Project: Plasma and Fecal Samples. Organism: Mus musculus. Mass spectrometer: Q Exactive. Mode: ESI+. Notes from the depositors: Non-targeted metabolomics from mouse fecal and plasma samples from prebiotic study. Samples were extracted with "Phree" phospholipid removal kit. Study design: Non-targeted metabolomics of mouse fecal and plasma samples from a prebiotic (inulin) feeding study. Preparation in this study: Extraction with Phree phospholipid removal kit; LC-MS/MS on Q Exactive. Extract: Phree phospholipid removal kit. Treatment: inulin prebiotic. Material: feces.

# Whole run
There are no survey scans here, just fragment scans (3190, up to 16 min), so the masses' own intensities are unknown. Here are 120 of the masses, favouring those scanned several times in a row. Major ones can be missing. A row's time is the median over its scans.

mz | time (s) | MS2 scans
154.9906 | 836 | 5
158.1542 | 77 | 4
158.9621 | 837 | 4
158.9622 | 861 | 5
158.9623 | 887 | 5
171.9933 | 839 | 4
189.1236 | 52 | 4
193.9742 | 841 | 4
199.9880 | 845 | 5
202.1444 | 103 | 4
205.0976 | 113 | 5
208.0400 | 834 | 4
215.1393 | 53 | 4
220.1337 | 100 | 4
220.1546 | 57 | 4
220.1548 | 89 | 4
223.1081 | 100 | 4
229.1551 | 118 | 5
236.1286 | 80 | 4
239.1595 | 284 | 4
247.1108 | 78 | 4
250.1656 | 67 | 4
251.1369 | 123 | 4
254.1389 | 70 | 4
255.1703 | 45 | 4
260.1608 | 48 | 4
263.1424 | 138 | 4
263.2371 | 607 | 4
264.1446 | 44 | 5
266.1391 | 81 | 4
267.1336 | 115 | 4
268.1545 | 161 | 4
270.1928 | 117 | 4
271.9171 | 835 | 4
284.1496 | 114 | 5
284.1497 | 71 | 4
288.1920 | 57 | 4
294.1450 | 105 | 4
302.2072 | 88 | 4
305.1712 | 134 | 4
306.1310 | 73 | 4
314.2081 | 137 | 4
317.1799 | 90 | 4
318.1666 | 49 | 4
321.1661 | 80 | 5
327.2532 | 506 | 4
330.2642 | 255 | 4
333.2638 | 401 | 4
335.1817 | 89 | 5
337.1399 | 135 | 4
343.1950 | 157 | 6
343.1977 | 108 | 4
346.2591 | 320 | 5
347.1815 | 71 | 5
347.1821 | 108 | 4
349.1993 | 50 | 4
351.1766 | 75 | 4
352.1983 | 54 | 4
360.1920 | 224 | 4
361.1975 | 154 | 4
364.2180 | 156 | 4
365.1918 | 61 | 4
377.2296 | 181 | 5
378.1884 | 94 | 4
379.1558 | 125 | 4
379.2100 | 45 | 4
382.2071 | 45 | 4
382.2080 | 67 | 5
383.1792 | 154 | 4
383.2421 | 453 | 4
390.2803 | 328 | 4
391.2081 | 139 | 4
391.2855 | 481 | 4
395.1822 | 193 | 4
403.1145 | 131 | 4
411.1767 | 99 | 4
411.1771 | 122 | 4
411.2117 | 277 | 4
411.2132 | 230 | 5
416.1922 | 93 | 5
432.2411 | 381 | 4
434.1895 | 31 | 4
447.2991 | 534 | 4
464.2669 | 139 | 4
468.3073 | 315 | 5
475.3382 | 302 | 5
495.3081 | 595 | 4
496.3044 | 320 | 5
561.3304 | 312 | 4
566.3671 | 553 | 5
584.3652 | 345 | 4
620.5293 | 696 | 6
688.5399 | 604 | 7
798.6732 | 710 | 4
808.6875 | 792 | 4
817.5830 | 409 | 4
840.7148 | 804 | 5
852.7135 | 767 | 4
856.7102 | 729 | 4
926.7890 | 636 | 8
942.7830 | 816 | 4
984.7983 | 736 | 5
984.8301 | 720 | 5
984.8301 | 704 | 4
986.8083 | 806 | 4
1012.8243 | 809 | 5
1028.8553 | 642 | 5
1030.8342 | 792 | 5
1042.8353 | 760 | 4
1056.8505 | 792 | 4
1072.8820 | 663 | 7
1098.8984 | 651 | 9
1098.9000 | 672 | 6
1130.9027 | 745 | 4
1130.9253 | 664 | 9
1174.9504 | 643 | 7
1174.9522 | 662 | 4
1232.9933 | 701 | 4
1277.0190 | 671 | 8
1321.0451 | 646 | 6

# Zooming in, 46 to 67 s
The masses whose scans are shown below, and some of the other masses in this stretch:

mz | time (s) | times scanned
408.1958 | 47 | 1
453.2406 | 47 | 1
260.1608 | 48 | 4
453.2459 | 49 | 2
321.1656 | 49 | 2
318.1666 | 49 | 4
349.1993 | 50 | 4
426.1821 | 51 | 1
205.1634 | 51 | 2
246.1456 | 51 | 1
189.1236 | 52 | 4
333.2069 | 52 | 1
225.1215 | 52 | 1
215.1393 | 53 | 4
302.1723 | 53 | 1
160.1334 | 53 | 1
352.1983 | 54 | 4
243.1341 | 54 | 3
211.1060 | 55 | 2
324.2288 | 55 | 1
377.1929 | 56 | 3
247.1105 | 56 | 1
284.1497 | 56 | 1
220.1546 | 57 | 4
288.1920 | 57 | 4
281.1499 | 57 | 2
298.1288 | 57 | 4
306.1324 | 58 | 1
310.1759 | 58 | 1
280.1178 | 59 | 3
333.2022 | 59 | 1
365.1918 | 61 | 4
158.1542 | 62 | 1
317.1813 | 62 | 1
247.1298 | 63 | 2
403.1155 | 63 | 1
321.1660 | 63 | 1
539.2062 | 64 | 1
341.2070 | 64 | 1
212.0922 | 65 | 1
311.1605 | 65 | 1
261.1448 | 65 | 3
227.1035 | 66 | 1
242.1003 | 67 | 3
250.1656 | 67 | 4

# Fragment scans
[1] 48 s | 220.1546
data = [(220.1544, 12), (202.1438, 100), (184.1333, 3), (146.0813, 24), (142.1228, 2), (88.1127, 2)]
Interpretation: The ion is C10H22NO4+. Confidence 1.00.
Peak assignments:
m/z 146.0813 C6H12NO3+ loss of C4H10O
m/z 202.1438 C10H20NO3+ loss of H2O
m/z 220.1544 C10H22NO4+ (precursor)

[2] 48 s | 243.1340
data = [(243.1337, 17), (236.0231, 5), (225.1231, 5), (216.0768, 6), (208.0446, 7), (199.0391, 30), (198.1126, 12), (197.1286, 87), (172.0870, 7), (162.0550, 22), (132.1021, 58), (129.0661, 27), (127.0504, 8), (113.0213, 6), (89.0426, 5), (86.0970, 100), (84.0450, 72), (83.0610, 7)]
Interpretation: The ion is C11H19N2O4+. Confidence 1.00. Likely class: Carboxylic acids and derivatives.
Peak assignments:
m/z 83.0610 C4H7N2+
m/z 84.0450 C4H6NO+
m/z 86.0970 C5H12N+
m/z 127.0504 C5H7N2O2+
m/z 129.0661 C5H9N2O2+
m/z 132.1021 C6H14NO2+
m/z 162.0550 C9H8NO2+
m/z 197.1286 C10H17N2O2+ loss of CH2O2
m/z 198.1126 C10H16NO3+ loss of CH3NO
m/z 225.1231 C11H17N2O3+ loss of H2O
m/z 243.1337 C11H19N2O4+ (precursor)

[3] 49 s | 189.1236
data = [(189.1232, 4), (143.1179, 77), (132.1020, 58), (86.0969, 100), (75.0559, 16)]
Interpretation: C8H17N2O3+; most likely C8H16N2O3 as [M+H]+. No structure assigned. Confidence 0.98. Likely class: Carboxylic acids and derivatives.
Peak assignments:
m/z 75.0559 C2H7N2O+
m/z 86.0969 C5H12N+
m/z 132.1020 C6H14NO2+ loss of C2H3NO
m/z 143.1179 C7H15N2O+ loss of CH2O2
m/z 189.1232 C8H17N2O3+ (precursor)
Chance of each structure for C8H16N2O3 [M+H]+:
16% Gly-Ile, CCC(C)C(NC(=O)CN)C(=O)O
12% Gly-Leu, CC(C)CC(NC(=O)CN)C(=O)O
72% something else

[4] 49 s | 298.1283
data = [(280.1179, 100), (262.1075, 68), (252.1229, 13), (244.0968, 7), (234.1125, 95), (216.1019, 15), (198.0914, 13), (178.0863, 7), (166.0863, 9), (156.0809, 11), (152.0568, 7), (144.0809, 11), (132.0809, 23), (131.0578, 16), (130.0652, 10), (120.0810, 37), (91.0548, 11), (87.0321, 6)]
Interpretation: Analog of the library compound (O=CC(NC(Cc1ccccc1)C(=O)O)C(O)C(O)C(O)CO); mass difference -30.0106, -CH2O. Ion C14H20NO6+, neutral C14H19NO6. The formula is firmer than the structure.
Peak assignments:
m/z 91.0548 C7H7+
m/z 120.0810 C8H10N+
m/z 130.0652 C9H8N+
m/z 132.0809 C9H10N+
m/z 144.0809 C10H10N+
m/z 156.0809 C11H10N+
m/z 166.0863 C9H12NO2+
m/z 178.0863 C10H12NO2+
m/z 198.0914 C13H12NO+
m/z 216.1019 C13H14NO2+
m/z 234.1125 C13H16NO3+ loss of CH2O2 + H2O
m/z 244.0968 C14H14NO3+ loss of 3 H2O
m/z 252.1229 C13H18NO4+ loss of CH2O2
m/z 262.1075 C14H16NO4+ loss of 2 H2O
m/z 280.1179 C14H18NO5+ loss of H2O

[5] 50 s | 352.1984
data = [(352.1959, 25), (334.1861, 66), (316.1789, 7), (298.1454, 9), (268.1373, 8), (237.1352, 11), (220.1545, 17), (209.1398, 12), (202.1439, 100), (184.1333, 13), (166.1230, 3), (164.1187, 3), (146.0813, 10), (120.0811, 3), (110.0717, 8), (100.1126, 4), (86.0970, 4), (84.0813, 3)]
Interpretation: C15H30NO8+; most likely C15H29NO8 as [M+H]+. No structure assigned. Confidence 0.95.
Peak assignments:
m/z 100.1126 C6H14N+
m/z 146.0813 C6H12NO3+
m/z 184.1333 C10H18NO2+
m/z 202.1439 C10H20NO3+
m/z 209.1398 C9H21O5+
m/z 220.1545 C10H22NO4+
m/z 237.1352 C13H19NO3+•
m/z 334.1861 C15H28NO7+ loss of H2O
m/z 352.1959 C15H30NO8+ (precursor)

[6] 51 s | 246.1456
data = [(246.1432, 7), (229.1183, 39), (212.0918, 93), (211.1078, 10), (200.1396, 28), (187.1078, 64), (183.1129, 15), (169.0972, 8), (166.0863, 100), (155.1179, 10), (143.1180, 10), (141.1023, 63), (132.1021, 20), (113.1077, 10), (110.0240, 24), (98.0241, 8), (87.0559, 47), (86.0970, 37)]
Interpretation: C10H20N3O4+; most likely C10H19N3O4 as [M+H]+. No structure assigned. Confidence 0.99. Likely class: Carboxylic acids and derivatives.
Peak assignments:
m/z 86.0970 C5H12N+
m/z 87.0559 C3H7N2O+
m/z 98.0241 C4H4NO2+
m/z 110.0240 C5H4NO2+
m/z 113.1077 C6H13N2+
m/z 132.1021 C6H14NO2+
m/z 141.1023 C7H13N2O+
m/z 143.1180 C7H15N2O+
m/z 155.1179 C8H15N2O+ loss of C2H5NO3
m/z 166.0863 C9H12NO2+
m/z 169.0972 C8H13N2O2+ loss of C2H7NO2
m/z 183.1129 C9H15N2O2+ loss of CH5NO2
m/z 187.1078 C8H15N2O3+ loss of C2H5NO
m/z 200.1396 C9H18N3O2+ loss of CH2O2
m/z 211.1078 C10H15N2O3+ loss of H2O + NH3
m/z 229.1183 C10H17N2O4+ loss of NH3
m/z 246.1432 C10H20N3O4+ (precursor)
Chance of each structure for C10H19N3O4 [M+H]+:
18% Asparaginyl-Isoleucine, CCC(C)C(NC(=O)C(N)CC(N)=O)C(=O)O
4% Asn-Leu, CC(C)CC(NC(=O)C(N)CC(N)=O)C(=O)O
78% something else

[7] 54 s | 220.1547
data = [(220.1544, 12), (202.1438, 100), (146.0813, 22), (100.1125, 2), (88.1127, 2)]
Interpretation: The ion is C10H22NO4+. Confidence 1.00.
Peak assignments:
m/z 146.0813 C6H12NO3+ loss of C4H10O
m/z 202.1438 C10H20NO3+ loss of H2O
m/z 220.1544 C10H22NO4+ (precursor)

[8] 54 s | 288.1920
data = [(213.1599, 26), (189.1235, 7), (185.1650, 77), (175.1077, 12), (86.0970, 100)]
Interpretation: C13H26N3O4+; most likely C13H25N3O4 as [M+H]+. No structure assigned. Confidence 1.00. Likely class: Polypeptides.
Peak assignments:
m/z 86.0970 C5H12N+
m/z 175.1077 C7H15N2O3+
m/z 185.1650 C10H21N2O+
m/z 189.1235 C8H17N2O3+ loss of C5H9NO
m/z 213.1599 C11H21N2O2+ loss of C2H5NO2

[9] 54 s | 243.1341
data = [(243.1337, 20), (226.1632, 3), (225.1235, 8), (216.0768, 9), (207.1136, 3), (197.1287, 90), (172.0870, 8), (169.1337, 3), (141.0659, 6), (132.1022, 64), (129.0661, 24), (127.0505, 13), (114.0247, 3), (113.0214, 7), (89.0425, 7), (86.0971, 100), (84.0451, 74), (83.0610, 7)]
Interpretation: The ion is C11H19N2O4+. Confidence 1.00. Likely class: Carboxylic acids and derivatives.
Peak assignments:
m/z 83.0610 C4H7N2+
m/z 84.0451 C4H6NO+
m/z 86.0971 C5H12N+
m/z 127.0505 C5H7N2O2+
m/z 129.0661 C5H9N2O2+
m/z 132.1022 C6H14NO2+
m/z 141.0659 C6H9N2O2+
m/z 197.1287 C10H17N2O2+ loss of CH2O2
m/z 225.1235 C11H17N2O3+ loss of H2O
m/z 243.1337 C11H19N2O4+ (precursor)

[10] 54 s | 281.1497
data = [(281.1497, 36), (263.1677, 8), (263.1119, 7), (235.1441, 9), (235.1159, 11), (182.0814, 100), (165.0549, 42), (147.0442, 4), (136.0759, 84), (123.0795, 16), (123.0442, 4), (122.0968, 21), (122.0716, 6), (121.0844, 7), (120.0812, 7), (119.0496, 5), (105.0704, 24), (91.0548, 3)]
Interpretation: The ion is C14H21N2O4+. Confidence 0.98. Likely class: Carboxylic acids and derivatives.
Peak assignments:
m/z 105.0704 C8H9+
m/z 119.0496 C8H7O+
m/z 120.0812 C8H10N+
m/z 122.0968 C8H12N+
m/z 136.0759 C8H10NO+
m/z 165.0549 C9H9O3+
m/z 182.0814 C9H12NO3+ loss of C5H9NO
m/z 235.1441 C13H19N2O2+ loss of CH2O2
m/z 281.1497 C14H21N2O4+ (precursor)

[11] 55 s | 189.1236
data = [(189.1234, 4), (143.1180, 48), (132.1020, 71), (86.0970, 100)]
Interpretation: C8H17N2O3+; most likely C8H16N2O3 as [M+H]+. No structure assigned. Confidence 0.98. Likely class: Carboxylic acids and derivatives.
Peak assignments:
m/z 86.0970 C5H12N+
m/z 132.1020 C6H14NO2+ loss of C2H3NO
m/z 143.1180 C7H15N2O+ loss of CH2O2
m/z 189.1234 C8H17N2O3+ (precursor)
Chance of each structure for C8H16N2O3 [M+H]+:
16% Gly-Ile, CCC(C)C(NC(=O)CN)C(=O)O
12% Gly-Leu, CC(C)CC(NC(=O)CN)C(=O)O
72% something else

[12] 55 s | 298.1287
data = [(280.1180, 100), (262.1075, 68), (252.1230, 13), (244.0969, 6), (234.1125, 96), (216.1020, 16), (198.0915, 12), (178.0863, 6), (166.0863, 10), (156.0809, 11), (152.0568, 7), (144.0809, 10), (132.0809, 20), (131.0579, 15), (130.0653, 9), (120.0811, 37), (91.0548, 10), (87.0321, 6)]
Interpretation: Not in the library, but it fragments like a known compound (O=CC(NC(Cc1ccccc1)C(=O)O)C(O)C(O)C(O)CO) offset by -30.0106 = -CH2O. That gives C14H19NO6 ([M+H]+). Treat the relationship as a lead only.
Peak assignments:
m/z 91.0548 C7H7+
m/z 120.0811 C8H10N+
m/z 130.0653 C9H8N+
m/z 132.0809 C9H10N+
m/z 144.0809 C10H10N+
m/z 156.0809 C11H10N+
m/z 166.0863 C9H12NO2+
m/z 178.0863 C10H12NO2+
m/z 198.0915 C13H12NO+
m/z 216.1020 C13H14NO2+
m/z 234.1125 C13H16NO3+ loss of CH2O2 + H2O
m/z 244.0969 C14H14NO3+ loss of 3 H2O
m/z 252.1230 C13H18NO4+ loss of CH2O2
m/z 262.1075 C14H16NO4+ loss of 2 H2O
m/z 280.1180 C14H18NO5+ loss of H2O

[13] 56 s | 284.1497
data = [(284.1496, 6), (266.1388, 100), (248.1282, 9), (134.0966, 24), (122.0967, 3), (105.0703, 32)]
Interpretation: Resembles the [M+H]+ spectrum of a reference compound (OCC(O)C(O)C(O)C(CO)NCCc1ccccc1, m/z 286.1649); the precursor differs by -H2. Formula C14H21NO5, [M+H]+. Probably two fewer hydrogens (one more ring or double bond); the site is not known.
Peak assignments:
m/z 105.0703 C8H9+
m/z 122.0967 C8H12N+
m/z 134.0966 C9H12N+
m/z 248.1282 C14H18NO3+ loss of 2 H2O
m/z 266.1388 C14H20NO4+ loss of H2O
m/z 284.1496 C14H22NO5+ (precursor)

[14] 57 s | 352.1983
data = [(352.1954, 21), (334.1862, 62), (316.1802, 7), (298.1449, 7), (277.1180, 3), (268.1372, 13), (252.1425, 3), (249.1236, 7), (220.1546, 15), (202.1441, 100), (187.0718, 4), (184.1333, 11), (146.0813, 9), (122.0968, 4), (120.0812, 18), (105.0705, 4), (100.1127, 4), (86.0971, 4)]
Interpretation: C15H30NO8+; most likely C15H29NO8 as [M+H]+. No structure assigned. Confidence 0.95.
Peak assignments:
m/z 100.1127 C6H14N+
m/z 120.0812 C8H10N+
m/z 146.0813 C6H12NO3+
m/z 184.1333 C10H18NO2+
m/z 202.1441 C10H20NO3+
m/z 220.1546 C10H22NO4+
m/z 334.1862 C15H28NO7+ loss of H2O
m/z 352.1954 C15H30NO8+ (precursor)

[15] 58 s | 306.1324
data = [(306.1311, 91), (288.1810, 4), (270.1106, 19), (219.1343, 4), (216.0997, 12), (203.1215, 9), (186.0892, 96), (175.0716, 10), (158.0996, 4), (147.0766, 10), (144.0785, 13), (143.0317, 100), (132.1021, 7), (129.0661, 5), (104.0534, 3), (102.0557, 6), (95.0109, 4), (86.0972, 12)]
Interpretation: Comes out with scan 13, and the two masses fit one molecule, C14H21NO5, as [M+H]+ there and [M+Na]+ here. That would make the ion C14H21NNaO5+.
Peak assignments:
m/z 86.0972 C5H12N+
m/z 102.0557 C4H8NO2+
m/z 132.1021 C6H14NO2+
m/z 143.0317 C4H8NaO4+
m/z 144.0785 C8H11NNa+
m/z 186.0892 C10H13NNaO+
m/z 216.0997 C11H15NNaO2+ loss of C3H6O3
m/z 306.1311 C14H21NNaO5+ (precursor)
Chance of each structure for C14H21NO5 [M+Na]+:
16% 3,4,5,6-tetrahydroxy-2-(2-phenylethylamino)hexanal, O=CC(NCCc1ccccc1)C(O)C(O)C(O)CO
84% something else

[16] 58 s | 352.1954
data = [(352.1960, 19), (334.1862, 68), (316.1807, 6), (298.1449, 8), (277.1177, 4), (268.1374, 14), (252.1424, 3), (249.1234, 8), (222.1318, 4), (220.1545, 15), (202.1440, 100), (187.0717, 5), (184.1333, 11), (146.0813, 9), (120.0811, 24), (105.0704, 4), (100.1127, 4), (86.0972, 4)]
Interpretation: C15H30NO8+; most likely C15H29NO8 as [M+H]+. No structure assigned. Confidence 0.94.
Peak assignments:
m/z 86.0972 C5H12N+
m/z 105.0704 C8H9+
m/z 120.0811 C8H10N+
m/z 146.0813 C6H12NO3+
m/z 184.1333 C10H18NO2+
m/z 202.1440 C10H20NO3+
m/z 220.1545 C10H22NO4+
m/z 334.1862 C15H28NO7+ loss of H2O
m/z 352.1960 C15H30NO8+ (precursor)

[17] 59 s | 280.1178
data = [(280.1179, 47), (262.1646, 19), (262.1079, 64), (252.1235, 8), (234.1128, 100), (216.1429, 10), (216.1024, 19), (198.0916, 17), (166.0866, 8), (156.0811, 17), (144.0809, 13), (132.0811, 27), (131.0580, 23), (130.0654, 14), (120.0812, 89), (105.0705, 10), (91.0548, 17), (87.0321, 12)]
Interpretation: The ion is C14H18NO5+. Confidence 0.99. Likely class: Carboxylic acids and derivatives.
Peak assignments:
m/z 91.0548 C7H7+
m/z 105.0705 C8H9+
m/z 120.0812 C8H10N+
m/z 130.0654 C9H8N+
m/z 132.0811 C9H10N+
m/z 144.0809 C10H10N+
m/z 156.0811 C11H10N+
m/z 166.0866 C9H12NO2+
m/z 198.0916 C13H12NO+
m/z 216.1024 C13H14NO2+ loss of CH2O2 + H2O
m/z 234.1128 C13H16NO3+ loss of CH2O2
m/z 252.1235 C13H18NO4+ loss of CO
m/z 262.1079 C14H16NO4+ loss of H2O
m/z 280.1179 C14H18NO5+ (precursor)

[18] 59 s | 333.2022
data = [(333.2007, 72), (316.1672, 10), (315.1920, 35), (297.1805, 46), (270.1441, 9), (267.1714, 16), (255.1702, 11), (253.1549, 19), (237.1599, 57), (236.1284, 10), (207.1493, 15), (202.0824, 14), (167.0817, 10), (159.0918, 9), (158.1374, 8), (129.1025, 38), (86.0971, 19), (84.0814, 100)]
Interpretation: Best ion formula, uncertain: C15H29N2O6+. Confidence 0.70.
Peak assignments:
m/z 84.0814 C5H10N+
m/z 86.0971 C5H12N+
m/z 129.1025 C6H13N2O+
m/z 159.0918 C10H11N2+
m/z 167.0817 C8H11N2O2+
m/z 207.1493 C12H19N2O+
m/z 236.1284 C13H18NO3+
m/z 237.1599 C13H21N2O2+
m/z 253.1549 C13H21N2O3+
m/z 255.1702 C13H23N2O3+ loss of C2H6O3
m/z 267.1714 C14H23N2O3+
m/z 297.1805 C15H25N2O4+ loss of 2 H2O
m/z 315.1920 C15H27N2O5+ loss of H2O
m/z 333.2007 C15H29N2O6+ (precursor)

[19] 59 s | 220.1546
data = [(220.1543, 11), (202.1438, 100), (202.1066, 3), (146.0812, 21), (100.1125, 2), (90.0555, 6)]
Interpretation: The ion is C10H22NO4+. Confidence 1.00.
Peak assignments:
m/z 90.0555 C3H8NO2+
m/z 146.0812 C6H12NO3+ loss of C4H10O
m/z 202.1438 C10H20NO3+ loss of H2O
m/z 220.1543 C10H22NO4+ (precursor)

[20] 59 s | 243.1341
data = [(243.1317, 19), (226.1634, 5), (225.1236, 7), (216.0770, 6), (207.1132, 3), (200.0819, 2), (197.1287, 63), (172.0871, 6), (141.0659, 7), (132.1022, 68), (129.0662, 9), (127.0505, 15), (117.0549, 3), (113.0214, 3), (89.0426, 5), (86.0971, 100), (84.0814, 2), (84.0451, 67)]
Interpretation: The ion is C11H19N2O4+. Confidence 1.00. Likely class: Carboxylic acids and derivatives.
Peak assignments:
m/z 84.0451 C4H6NO+
m/z 86.0971 C5H12N+
m/z 127.0505 C5H7N2O2+
m/z 129.0662 C5H9N2O2+
m/z 132.1022 C6H14NO2+
m/z 141.0659 C6H9N2O2+
m/z 197.1287 C10H17N2O2+ loss of CH2O2
m/z 225.1236 C11H17N2O3+ loss of H2O
m/z 243.1317 C11H19N2O4+ (precursor)

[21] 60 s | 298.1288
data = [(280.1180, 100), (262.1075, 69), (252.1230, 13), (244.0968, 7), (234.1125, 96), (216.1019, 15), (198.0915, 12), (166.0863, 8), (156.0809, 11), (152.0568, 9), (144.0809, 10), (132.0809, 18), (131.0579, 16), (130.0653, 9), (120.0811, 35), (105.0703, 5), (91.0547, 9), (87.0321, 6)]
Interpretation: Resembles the [M+H]+ spectrum of a known compound (O=CC(NC(Cc1ccccc1)C(=O)O)C(O)C(O)C(O)CO, m/z 328.1391); the precursor differs by -CH2O. Likely C14H19NO6, observed as [M+H]+. The link is tentative.
Peak assignments:
m/z 91.0547 C7H7+
m/z 105.0703 C8H9+
m/z 120.0811 C8H10N+
m/z 130.0653 C9H8N+
m/z 132.0809 C9H10N+
m/z 144.0809 C10H10N+
m/z 156.0809 C11H10N+
m/z 166.0863 C9H12NO2+
m/z 198.0915 C13H12NO+
m/z 216.1019 C13H14NO2+
m/z 234.1125 C13H16NO3+ loss of CH2O2 + H2O
m/z 244.0968 C14H14NO3+ loss of 3 H2O
m/z 252.1230 C13H18NO4+ loss of CH2O2
m/z 262.1075 C14H16NO4+ loss of 2 H2O
m/z 280.1180 C14H18NO5+ loss of H2O

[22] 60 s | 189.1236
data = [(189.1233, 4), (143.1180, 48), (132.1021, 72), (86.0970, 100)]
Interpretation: C8H17N2O3+; most likely C8H16N2O3 as [M+H]+. No structure assigned. Confidence 0.98. Likely class: Carboxylic acids and derivatives.
Peak assignments:
m/z 86.0970 C5H12N+
m/z 132.1021 C6H14NO2+ loss of C2H3NO
m/z 143.1180 C7H15N2O+ loss of CH2O2
m/z 189.1233 C8H17N2O3+ (precursor)
Chance of each structure for C8H16N2O3 [M+H]+:
16% Gly-Ile, CCC(C)C(NC(=O)CN)C(=O)O
12% Gly-Leu, CC(C)CC(NC(=O)CN)C(=O)O
72% something else

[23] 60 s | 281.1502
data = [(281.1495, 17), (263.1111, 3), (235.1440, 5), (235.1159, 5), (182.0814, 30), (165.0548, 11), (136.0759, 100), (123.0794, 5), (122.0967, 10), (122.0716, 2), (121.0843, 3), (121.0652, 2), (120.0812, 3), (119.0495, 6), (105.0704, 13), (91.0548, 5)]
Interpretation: The ion is C14H21N2O4+. Confidence 0.98. Likely class: Carboxylic acids and derivatives.
Peak assignments:
m/z 91.0548 C7H7+
m/z 105.0704 C8H9+
m/z 119.0495 C8H7O+
m/z 122.0967 C8H12N+
m/z 136.0759 C8H10NO+
m/z 165.0548 C9H9O3+
m/z 182.0814 C9H12NO3+ loss of C5H9NO
m/z 235.1440 C13H19N2O2+ loss of CH2O2
m/z 281.1495 C14H21N2O4+ (precursor)

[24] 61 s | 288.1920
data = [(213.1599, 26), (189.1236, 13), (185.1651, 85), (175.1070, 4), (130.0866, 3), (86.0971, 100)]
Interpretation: C13H26N3O4+; most likely C13H25N3O4 as [M+H]+. No structure assigned. Confidence 1.00. Likely class: Polypeptides.
Peak assignments:
m/z 86.0971 C5H12N+
m/z 185.1651 C10H21N2O+
m/z 189.1236 C8H17N2O3+ loss of C5H9NO
m/z 213.1599 C11H21N2O2+ loss of C2H5NO2

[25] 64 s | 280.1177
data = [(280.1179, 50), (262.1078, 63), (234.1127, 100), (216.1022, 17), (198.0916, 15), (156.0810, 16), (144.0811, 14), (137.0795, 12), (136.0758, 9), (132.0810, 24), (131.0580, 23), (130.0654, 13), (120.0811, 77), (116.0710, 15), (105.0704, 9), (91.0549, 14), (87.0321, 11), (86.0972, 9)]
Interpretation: The ion is C14H18NO5+. Confidence 0.99. Likely class: Carboxylic acids and derivatives.
Peak assignments:
m/z 86.0972 C5H12N+
m/z 91.0549 C7H7+
m/z 105.0704 C8H9+
m/z 116.0710 C5H10NO2+
m/z 120.0811 C8H10N+
m/z 130.0654 C9H8N+
m/z 132.0810 C9H10N+
m/z 136.0758 C8H10NO+
m/z 144.0811 C10H10N+
m/z 156.0810 C11H10N+
m/z 198.0916 C13H12NO+
m/z 216.1022 C13H14NO2+ loss of CH2O2 + H2O
m/z 234.1127 C13H16NO3+ loss of CH2O2
m/z 262.1078 C14H16NO4+ loss of H2O
m/z 280.1179 C14H18NO5+ (precursor)

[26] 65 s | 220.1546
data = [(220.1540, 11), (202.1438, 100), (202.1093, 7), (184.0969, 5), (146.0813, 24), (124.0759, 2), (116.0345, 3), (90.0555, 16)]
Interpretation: C10H22NO4+; most likely C10H21NO4 as [M+H]+. No structure assigned. Confidence 0.96.
Peak assignments:
m/z 90.0555 C3H8NO2+
m/z 146.0813 C6H12NO3+ loss of C4H10O
m/z 202.1438 C10H20NO3+ loss of H2O
m/z 220.1540 C10H22NO4+ (precursor)

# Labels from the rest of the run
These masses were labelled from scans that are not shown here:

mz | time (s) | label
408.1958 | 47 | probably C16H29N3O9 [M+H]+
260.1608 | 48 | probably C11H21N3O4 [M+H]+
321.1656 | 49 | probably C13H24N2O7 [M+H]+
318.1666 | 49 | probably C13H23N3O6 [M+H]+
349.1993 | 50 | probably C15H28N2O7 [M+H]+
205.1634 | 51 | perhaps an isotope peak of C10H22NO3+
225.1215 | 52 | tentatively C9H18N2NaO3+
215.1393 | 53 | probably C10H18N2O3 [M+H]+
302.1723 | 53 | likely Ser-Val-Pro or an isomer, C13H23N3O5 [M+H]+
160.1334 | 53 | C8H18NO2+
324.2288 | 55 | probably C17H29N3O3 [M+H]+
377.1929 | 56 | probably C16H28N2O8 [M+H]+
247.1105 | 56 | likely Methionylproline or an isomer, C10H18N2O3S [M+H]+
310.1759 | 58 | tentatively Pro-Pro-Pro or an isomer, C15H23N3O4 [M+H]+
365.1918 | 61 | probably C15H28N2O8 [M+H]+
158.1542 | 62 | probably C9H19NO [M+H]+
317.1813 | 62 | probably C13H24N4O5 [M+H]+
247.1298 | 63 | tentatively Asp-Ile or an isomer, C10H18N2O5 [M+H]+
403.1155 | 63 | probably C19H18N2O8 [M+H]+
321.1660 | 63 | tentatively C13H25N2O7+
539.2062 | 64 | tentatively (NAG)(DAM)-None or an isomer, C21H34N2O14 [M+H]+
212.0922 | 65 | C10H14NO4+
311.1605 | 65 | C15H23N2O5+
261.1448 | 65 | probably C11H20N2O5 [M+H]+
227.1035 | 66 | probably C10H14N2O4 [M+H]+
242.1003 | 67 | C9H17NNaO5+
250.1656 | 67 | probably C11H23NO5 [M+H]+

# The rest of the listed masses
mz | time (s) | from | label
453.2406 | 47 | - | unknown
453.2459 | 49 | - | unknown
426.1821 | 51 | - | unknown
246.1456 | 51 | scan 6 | probably C10H19N3O4 [M+H]+
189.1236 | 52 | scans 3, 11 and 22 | probably C8H16N2O3 [M+H]+
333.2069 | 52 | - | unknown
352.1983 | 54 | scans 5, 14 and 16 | probably C15H29NO8 [M+H]+
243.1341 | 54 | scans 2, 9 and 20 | C11H19N2O4+
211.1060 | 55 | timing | probably [M+Na]+ of the molecule that gives 189.1236 (C8H16N2O3)
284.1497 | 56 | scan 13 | probably C14H21NO5 [M+H]+
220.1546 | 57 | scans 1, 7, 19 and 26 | probably C10H21NO4 [M+H]+
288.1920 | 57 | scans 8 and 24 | probably C13H25N3O4 [M+H]+
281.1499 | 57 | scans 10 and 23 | C14H21N2O4+
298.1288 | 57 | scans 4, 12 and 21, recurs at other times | probably C14H19NO6 [M+H]+ (perhaps background, or a peak's tail)
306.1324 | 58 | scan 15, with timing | probably [M+Na]+ of the molecule that gives 284.1497 (C14H21NO5)
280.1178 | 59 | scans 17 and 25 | C14H18NO5+
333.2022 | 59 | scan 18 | tentatively C15H29N2O6+
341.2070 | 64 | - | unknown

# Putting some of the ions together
- At 52 s, 2 masses probably come from one molecule, C8H16N2O3: 189.1236 [M+H]+ and 211.1060 [M+Na]+.
- At 56 s, 2 masses probably come from one molecule, C14H21NO5: 284.1497 [M+H]+ and 306.1324 [M+Na]+.